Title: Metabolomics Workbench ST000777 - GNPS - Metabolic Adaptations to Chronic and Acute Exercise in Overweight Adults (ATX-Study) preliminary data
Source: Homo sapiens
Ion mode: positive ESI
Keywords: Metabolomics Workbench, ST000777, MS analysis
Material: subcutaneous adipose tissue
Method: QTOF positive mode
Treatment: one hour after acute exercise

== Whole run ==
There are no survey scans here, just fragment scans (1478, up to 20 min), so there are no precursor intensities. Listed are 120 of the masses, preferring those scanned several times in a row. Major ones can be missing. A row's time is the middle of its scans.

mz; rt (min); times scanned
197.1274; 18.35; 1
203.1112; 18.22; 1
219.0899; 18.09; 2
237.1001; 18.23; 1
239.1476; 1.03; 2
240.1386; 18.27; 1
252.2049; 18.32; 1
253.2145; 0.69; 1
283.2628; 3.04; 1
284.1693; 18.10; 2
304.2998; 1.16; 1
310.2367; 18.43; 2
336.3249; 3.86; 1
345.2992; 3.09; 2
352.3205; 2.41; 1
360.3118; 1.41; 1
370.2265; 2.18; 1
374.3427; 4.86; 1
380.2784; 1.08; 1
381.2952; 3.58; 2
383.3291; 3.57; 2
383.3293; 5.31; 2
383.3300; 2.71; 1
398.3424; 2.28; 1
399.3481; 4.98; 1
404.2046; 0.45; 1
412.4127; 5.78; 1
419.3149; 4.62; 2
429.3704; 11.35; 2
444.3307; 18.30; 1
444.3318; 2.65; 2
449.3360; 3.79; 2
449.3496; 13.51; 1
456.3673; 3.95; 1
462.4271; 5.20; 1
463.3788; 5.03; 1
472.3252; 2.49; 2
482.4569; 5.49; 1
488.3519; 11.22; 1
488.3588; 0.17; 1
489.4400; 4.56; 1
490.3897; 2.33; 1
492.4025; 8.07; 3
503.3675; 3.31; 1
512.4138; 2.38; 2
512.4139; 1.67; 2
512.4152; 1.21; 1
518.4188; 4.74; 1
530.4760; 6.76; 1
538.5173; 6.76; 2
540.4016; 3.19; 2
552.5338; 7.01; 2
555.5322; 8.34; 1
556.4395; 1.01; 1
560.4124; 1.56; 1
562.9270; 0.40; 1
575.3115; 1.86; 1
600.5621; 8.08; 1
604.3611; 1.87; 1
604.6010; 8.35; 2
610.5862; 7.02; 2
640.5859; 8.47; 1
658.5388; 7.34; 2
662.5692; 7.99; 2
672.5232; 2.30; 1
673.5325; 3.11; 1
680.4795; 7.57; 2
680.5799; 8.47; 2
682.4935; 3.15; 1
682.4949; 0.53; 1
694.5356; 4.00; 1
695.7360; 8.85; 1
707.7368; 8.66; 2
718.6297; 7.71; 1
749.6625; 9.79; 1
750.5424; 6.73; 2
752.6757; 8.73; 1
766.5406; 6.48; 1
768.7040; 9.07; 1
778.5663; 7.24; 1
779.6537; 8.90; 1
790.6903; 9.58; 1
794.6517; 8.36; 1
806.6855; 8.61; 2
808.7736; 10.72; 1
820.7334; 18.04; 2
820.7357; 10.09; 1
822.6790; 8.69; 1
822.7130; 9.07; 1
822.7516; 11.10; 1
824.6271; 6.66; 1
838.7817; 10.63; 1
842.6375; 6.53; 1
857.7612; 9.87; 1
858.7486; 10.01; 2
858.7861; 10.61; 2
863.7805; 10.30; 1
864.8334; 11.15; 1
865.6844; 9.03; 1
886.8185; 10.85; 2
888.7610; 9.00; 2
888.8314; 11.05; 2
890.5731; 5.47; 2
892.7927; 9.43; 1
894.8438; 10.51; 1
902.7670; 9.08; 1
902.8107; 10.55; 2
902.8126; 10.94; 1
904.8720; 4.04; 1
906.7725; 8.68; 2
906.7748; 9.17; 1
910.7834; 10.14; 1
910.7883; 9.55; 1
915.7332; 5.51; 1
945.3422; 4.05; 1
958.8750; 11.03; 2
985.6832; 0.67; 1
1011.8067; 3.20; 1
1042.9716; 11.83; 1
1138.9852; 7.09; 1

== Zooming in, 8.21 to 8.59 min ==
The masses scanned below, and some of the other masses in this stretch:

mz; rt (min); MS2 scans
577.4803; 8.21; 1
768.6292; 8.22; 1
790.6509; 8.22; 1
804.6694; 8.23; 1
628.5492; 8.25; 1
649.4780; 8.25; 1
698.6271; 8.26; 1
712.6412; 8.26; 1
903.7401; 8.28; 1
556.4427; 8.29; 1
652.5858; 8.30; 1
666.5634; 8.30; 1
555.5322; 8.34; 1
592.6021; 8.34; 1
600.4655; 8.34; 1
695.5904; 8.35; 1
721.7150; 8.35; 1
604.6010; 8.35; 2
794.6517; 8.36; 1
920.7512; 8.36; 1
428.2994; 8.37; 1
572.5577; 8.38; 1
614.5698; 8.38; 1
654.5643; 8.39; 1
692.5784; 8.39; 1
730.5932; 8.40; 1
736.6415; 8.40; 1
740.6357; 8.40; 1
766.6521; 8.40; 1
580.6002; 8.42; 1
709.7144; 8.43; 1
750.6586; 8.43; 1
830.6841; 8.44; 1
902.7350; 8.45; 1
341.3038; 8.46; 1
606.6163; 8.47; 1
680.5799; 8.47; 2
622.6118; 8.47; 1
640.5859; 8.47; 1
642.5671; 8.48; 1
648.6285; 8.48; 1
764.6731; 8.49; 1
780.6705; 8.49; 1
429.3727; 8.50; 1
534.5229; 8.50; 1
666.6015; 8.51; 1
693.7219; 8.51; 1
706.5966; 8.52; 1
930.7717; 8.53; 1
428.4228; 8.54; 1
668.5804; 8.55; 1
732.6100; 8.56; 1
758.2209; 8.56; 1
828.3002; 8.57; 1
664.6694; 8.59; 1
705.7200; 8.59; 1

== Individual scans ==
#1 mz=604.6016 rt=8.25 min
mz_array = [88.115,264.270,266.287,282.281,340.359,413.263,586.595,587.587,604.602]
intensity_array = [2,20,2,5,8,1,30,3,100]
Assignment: Fragments are those of a ceramide. Mass fits Cer 18:1;O2/22:0, C40H79NO3, as [M+H-H2O]+.
Peak assignments: 604.602 precursor | 586.595 C40H76NO+ (loss of H2O) | 340.359 C22H46NO+ | 264.270 C18H34N+

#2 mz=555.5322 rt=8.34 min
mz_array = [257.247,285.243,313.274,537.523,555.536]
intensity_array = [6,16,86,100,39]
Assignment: Ion formula C35H71O4+; adduct and structure open. Class: Glycerolipids.
Peak assignments: 555.536 precursor | 537.523 C35H69O3+ (loss of H2O) | 313.274 C19H37O3+ | 285.243 C17H33O3+ | 257.247 C16H33O2+

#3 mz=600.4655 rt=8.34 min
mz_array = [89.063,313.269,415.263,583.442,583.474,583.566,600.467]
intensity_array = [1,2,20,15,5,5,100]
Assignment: Ion formula probably C30H66NO10+. This spectrum alone may not be enough to confirm it.

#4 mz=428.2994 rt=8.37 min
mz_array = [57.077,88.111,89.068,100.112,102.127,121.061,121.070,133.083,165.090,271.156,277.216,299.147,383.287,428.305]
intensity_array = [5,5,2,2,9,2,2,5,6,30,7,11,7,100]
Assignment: By mass alone: 102.127 C6H16N+, 100.112 C6H14N+.

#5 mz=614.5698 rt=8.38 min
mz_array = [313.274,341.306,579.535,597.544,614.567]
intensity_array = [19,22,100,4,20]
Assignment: Level 3: DG 16:0_18:0 | C37H72O5 | [M+NH4]+.
Peak assignments: 614.567 precursor | 597.544 C37H73O5+ (loss of NH3) | 579.535 C37H71O4+ (loss of H2O + NH3) | 341.306 C21H41O3+ | 313.274 C19H37O3+

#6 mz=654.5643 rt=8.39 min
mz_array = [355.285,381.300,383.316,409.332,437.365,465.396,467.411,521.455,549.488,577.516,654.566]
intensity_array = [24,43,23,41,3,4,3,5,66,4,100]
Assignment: triacylglycerol; TG 36:1; C39H72O6; [M+NH4]+. Sum composition; the individual chains are not resolved.
Peak assignments: 654.566 precursor | 549.488 C35H65O4+ | 521.455 C33H61O4+ | 467.411 C29H55O4+ | 465.396 C29H53O4+ | 409.332 C25H45O4+ | 383.316 C23H43O4+ | 381.300 C23H41O4+ | 355.285 C21H39O4+

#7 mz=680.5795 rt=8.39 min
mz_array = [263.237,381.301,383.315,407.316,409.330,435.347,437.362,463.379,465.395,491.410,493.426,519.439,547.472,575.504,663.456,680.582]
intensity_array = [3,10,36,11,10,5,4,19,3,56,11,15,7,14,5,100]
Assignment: Level 3: TG 38:2 | C41H74O6 | [M+NH4]+.
Peak assignments: 680.582 precursor | 575.504 C37H67O4+ | 547.472 C35H63O4+ | 519.439 C33H59O4+ | 493.426 C31H57O4+ | 491.410 C31H55O4+ | 465.395 C29H53O4+ | 463.379 C29H51O4+ | 437.362 C27H49O4+ | 435.347 C27H47O4+ | 409.330 C25H45O4+ | 407.316 C25H43O4+ | 383.315 C23H43O4+ | 381.301 C23H41O4+ | 263.237 C18H31O+

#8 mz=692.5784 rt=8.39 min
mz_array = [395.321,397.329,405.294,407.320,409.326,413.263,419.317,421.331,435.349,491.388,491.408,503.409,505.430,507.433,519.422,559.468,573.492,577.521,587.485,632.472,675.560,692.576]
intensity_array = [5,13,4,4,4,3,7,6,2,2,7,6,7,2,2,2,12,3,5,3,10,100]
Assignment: The ion is best explained as C42H78NO6+.
Peak assignments: 692.576 precursor | 577.521 C37H69O4+ | 573.492 C40H63NO+• | 503.409 C32H55O4+ | 491.408 C31H55O4+ | 435.349 C27H47O4+ | 421.331 C26H45O4+ | 419.317 C26H43O4+

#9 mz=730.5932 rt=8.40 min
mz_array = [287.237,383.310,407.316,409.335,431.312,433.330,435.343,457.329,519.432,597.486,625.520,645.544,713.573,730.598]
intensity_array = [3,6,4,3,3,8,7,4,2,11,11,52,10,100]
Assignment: triacylglycerol; TG 42:5; C45H76O6; [M+NH4]+. Sum composition; the individual chains are not resolved.
Peak assignments: 730.598 precursor | 713.573 C45H77O6+ (loss of NH3) | 645.544 C41H73O5+ (loss of C4H7NO) | 625.520 C41H69O4+ | 597.486 C39H65O4+ | 433.330 C27H45O4+ | 407.316 C25H43O4+ | 287.237 C20H31O+

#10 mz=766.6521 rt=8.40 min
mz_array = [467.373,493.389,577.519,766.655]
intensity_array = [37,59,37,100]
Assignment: Ion formula probably C46H88NO7+.
Peak assignments: 766.655 precursor | 577.519 C37H69O4+ | 493.389 C30H53O5+ | 467.373 C28H51O5+

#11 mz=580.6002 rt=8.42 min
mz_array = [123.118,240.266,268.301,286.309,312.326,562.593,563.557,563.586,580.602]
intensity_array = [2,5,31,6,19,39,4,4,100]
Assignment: Ion C38H78NO2+, likely [M+H]+ of C38H77NO2; structure open.
Chance of each structure for C38H77NO2 [M+H]+: N-[(2S,3R)-3-hydroxyoctadecan-2-yl]icosanamide, CCCCCCCCCCCCCCCCCCCC(=O)NC(C)C(O)CCCCCCCCCCCCCCC 0.29 | N-(1-hydroxyoctadecan-2-yl)icosanamide, CCCCCCCCCCCCCCCCCCCC(=O)NC(CO)CCCCCCCCCCCCCCCC 0.10 | none of these 0.61
Peak assignments: 580.602 precursor | 562.593 C38H76NO+ (loss of H2O) | 312.326 C20H42NO+ | 286.309 C18H40NO+ | 268.301 C18H38N+ | 123.118 C9H15+

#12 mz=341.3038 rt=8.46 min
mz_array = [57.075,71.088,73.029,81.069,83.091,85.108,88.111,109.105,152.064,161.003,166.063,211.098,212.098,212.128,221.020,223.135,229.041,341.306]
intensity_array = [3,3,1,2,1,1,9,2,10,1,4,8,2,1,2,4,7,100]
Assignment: Ion formula probably C21H41O3+. Possibly formed in the source.

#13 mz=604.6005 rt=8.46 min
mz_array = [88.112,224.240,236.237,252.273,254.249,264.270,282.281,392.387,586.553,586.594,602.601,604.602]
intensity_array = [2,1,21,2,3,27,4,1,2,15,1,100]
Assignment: Ion formula C40H78NO2+; adduct and structure open. Class: Sphingolipids.
Peak assignments: 604.602 precursor | 586.594 C40H76NO+ (loss of H2O) | 392.387 C26H50NO+ | 264.270 C18H34N+ | 254.249 C16H32NO+ | 236.237 C16H30N+ | 88.112 C5H14N+

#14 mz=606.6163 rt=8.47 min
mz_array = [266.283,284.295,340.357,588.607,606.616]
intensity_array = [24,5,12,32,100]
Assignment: Ion formula C40H80NO2+; adduct and structure open. Class: Sphingolipids.
Peak assignments: 606.616 precursor | 588.607 C40H78NO+ (loss of H2O) | 340.357 C22H46NO+ | 284.295 C18H38NO+ | 266.283 C18H36N+

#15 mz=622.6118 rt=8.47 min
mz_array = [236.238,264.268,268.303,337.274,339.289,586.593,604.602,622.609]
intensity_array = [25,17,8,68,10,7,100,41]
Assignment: Ion formula C40H80NO3+; adduct and structure open. Class: Sphingolipids. This scan alone may not settle the call.
Peak assignments: 622.609 precursor | 604.602 C40H78NO2+ (loss of H2O) | 586.593 C40H76NO+ (loss of 2 H2O) | 339.289 C21H39O3+ | 337.274 C21H37O3+ | 264.268 C18H34N+ | 236.238 C16H30N+

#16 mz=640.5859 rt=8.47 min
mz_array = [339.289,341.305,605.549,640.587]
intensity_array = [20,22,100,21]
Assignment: Ion C39H78NO5+, likely [M+NH4]+ of C39H74O5; structure open. Class: Glycerolipids.
Peak assignments: 640.587 precursor | 605.549 C39H73O4+ (loss of H2O + NH3) | 341.305 C21H41O3+ | 339.289 C21H39O3+

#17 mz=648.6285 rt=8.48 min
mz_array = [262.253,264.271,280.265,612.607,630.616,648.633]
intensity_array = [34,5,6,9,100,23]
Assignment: Ion C42H82NO3+, likely [M+H]+ of C42H81NO3; structure open. Class: Sphingolipids.
Peak assignments: 648.633 precursor | 630.616 C42H80NO2+ (loss of H2O) | 612.607 C42H78NO+ (loss of 2 H2O) | 280.265 C18H34NO+ | 262.253 C18H32N+

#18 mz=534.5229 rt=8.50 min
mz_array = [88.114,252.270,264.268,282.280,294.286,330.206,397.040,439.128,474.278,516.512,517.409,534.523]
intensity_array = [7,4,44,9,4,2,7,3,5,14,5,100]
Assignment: Level 3: Cer 18:1;O2/17:0 | C35H69NO3 | [M+H-H2O]+.
Peak assignments: 534.523 precursor | 516.512 C35H66NO+ (loss of H2O) | 282.280 C18H36NO+ | 264.268 C18H34N+ | 252.270 C17H34N+

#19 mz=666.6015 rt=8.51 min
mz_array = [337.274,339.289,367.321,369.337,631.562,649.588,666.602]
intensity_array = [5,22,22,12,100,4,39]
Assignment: Fragments are those of a diacylglycerol. Mass fits DG 38:2, C41H76O5, as [M+NH4]+. Only the total of carbons and double bonds is known.
Peak assignments: 666.602 precursor | 369.337 C23H45O3+ | 367.321 C23H43O3+ | 339.289 C21H39O3+ | 337.274 C21H37O3+

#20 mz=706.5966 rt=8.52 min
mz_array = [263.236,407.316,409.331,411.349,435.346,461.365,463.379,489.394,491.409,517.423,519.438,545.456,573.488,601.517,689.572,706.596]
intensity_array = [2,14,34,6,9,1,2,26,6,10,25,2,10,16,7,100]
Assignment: triacylglycerol; TG 40:3; C43H76O6; [M+NH4]+.
Peak assignments: 706.596 precursor | 689.572 C43H77O6+ (loss of NH3) | 601.517 C39H69O4+ | 573.488 C37H65O4+ | 545.456 C35H61O4+ | 519.438 C33H59O4+ | 517.423 C33H57O4+ | 491.409 C31H55O4+ | 489.394 C31H53O4+ | 463.379 C29H51O4+ | 461.365 C29H49O4+ | 435.346 C27H47O4+ | 411.349 C25H47O4+ | 409.331 C25H45O4+ | 407.316 C25H43O4+ | 263.236 C18H31O+

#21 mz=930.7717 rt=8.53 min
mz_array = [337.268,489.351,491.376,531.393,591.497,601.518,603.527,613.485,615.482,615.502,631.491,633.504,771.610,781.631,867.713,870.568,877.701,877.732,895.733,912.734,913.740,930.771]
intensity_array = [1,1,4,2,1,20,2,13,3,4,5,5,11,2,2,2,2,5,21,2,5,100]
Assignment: Ion formula C57H104NO8+; adduct and structure open. Class: Glycerolipids.
Peak assignments: 930.771 precursor | 877.732 C57H97O6+ (loss of 2 H2O + NH3) | 867.713 C55H95O7+ | 771.610 C48H83O7+ | 631.491 C39H67O6+ | 615.502 C39H67O5+ | 615.482 C35H67O8+ | 613.485 C39H65O5+ | 601.518 C39H69O4+ | 591.497 C37H67O5+ | 489.351 C37H45+

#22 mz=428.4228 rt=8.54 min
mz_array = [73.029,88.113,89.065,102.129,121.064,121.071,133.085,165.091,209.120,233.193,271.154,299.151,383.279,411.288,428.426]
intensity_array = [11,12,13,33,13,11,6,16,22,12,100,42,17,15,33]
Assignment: By mass alone: 102.129 C6H16N+, 73.029 C3H5O2+.

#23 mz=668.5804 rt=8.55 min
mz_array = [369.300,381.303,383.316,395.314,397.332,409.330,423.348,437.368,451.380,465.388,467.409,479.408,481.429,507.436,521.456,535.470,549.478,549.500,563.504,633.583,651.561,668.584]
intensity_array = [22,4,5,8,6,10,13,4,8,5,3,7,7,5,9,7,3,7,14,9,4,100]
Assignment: Level 3: TG 37:1 | C40H74O6 | [M+NH4]+.
Peak assignments: 668.584 precursor | 563.504 C36H67O4+ | 549.500 C39H65O+ | 549.478 C34H63NO4+• | 535.470 C34H63O4+ | 521.456 C33H61O4+ | 479.408 C30H55O4+ | 467.409 C29H55O4+ | 451.380 C28H51O4+ | 423.348 C26H47O4+ | 409.330 C25H45O4+ | 397.332 C24H45O4+ | 395.314 C24H43O4+ | 383.316 C23H43O4+ | 369.300 C22H41O4+

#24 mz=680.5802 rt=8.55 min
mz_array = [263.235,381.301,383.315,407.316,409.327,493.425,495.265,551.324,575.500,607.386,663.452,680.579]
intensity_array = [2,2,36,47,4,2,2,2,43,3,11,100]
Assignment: Ion formula probably C41H78NO6+.
Peak assignments: 680.579 precursor | 493.425 C31H57O4+ | 407.316 C25H43O4+ | 383.315 C23H43O4+ | 381.301 C23H41O4+

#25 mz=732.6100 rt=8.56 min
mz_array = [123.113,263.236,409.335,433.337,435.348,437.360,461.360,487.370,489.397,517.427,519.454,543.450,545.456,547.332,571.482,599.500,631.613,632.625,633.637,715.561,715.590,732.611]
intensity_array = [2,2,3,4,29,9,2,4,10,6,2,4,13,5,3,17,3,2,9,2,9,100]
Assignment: [M+NH4]+ of TG 42:4, C45H78O6 (rule-based lipid annotation). Only the total of carbons and double bonds is known.
Peak assignments: 732.611 precursor | 715.590 C45H79O6+ (loss of NH3) | 545.456 C35H61O4+ | 517.427 C33H57O4+ | 461.360 C29H49O4+ | 437.360 C27H49O4+ | 435.348 C27H47O4+ | 263.236 C18H31O+

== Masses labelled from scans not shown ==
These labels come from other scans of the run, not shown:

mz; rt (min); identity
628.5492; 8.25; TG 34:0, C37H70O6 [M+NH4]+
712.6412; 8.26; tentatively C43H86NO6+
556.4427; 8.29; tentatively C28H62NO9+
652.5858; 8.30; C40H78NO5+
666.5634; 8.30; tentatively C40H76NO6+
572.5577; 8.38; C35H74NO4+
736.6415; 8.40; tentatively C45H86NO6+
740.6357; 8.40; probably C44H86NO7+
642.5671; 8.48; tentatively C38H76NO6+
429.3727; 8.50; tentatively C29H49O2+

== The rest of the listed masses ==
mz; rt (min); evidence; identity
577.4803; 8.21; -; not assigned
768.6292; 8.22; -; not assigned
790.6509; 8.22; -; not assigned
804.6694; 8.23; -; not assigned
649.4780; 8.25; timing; probably [M+K]+ of the molecule that gives 628.5492 (TG 34:0)
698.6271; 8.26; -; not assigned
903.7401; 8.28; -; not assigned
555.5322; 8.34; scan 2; C35H71O4+
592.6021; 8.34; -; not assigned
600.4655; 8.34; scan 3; tentatively C30H66NO10+
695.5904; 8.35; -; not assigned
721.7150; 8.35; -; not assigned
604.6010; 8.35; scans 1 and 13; Cer 18:1;O2/22:0, C40H79NO3 [M+H-H2O]+
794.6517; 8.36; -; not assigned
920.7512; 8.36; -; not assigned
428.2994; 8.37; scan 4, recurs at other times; not assigned (perhaps background, or a peak's tail)
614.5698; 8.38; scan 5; DG 16:0_18:0, C37H72O5 [M+NH4]+
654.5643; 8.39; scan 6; TG 36:1, C39H72O6 [M+NH4]+
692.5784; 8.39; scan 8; C42H78NO6+
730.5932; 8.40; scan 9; TG 42:5, C45H76O6 [M+NH4]+
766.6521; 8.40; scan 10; tentatively C46H88NO7+
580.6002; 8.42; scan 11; probably C38H77NO2 [M+H]+
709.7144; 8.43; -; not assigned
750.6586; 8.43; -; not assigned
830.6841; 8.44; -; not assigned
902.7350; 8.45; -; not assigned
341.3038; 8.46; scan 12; tentatively C21H41O3+
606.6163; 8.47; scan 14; C40H80NO2+
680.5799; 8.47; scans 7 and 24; TG 38:2, C41H74O6 [M+NH4]+
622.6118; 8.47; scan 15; probably C40H80NO3+
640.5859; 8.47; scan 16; probably C39H74O5 [M+NH4]+
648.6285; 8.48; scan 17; probably C42H81NO3 [M+H]+
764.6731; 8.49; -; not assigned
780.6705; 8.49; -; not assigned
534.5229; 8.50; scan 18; Cer 18:1;O2/17:0, C35H69NO3 [M+H-H2O]+
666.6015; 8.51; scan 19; DG 38:2, C41H76O5 [M+NH4]+
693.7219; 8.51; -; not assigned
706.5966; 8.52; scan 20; TG 40:3, C43H76O6 [M+NH4]+
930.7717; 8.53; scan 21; C57H104NO8+
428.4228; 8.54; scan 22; not assigned
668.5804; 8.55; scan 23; TG 37:1, C40H74O6 [M+NH4]+
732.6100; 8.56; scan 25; TG 42:4, C45H78O6 [M+NH4]+
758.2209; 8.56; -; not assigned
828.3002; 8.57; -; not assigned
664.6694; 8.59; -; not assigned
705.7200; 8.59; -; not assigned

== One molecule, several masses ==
- At 8.25 min, 2 masses probably come from one molecule, TG 34:0 (C37H70O6): 628.5492 [M+NH4]+ and 649.4780 [M+K]+.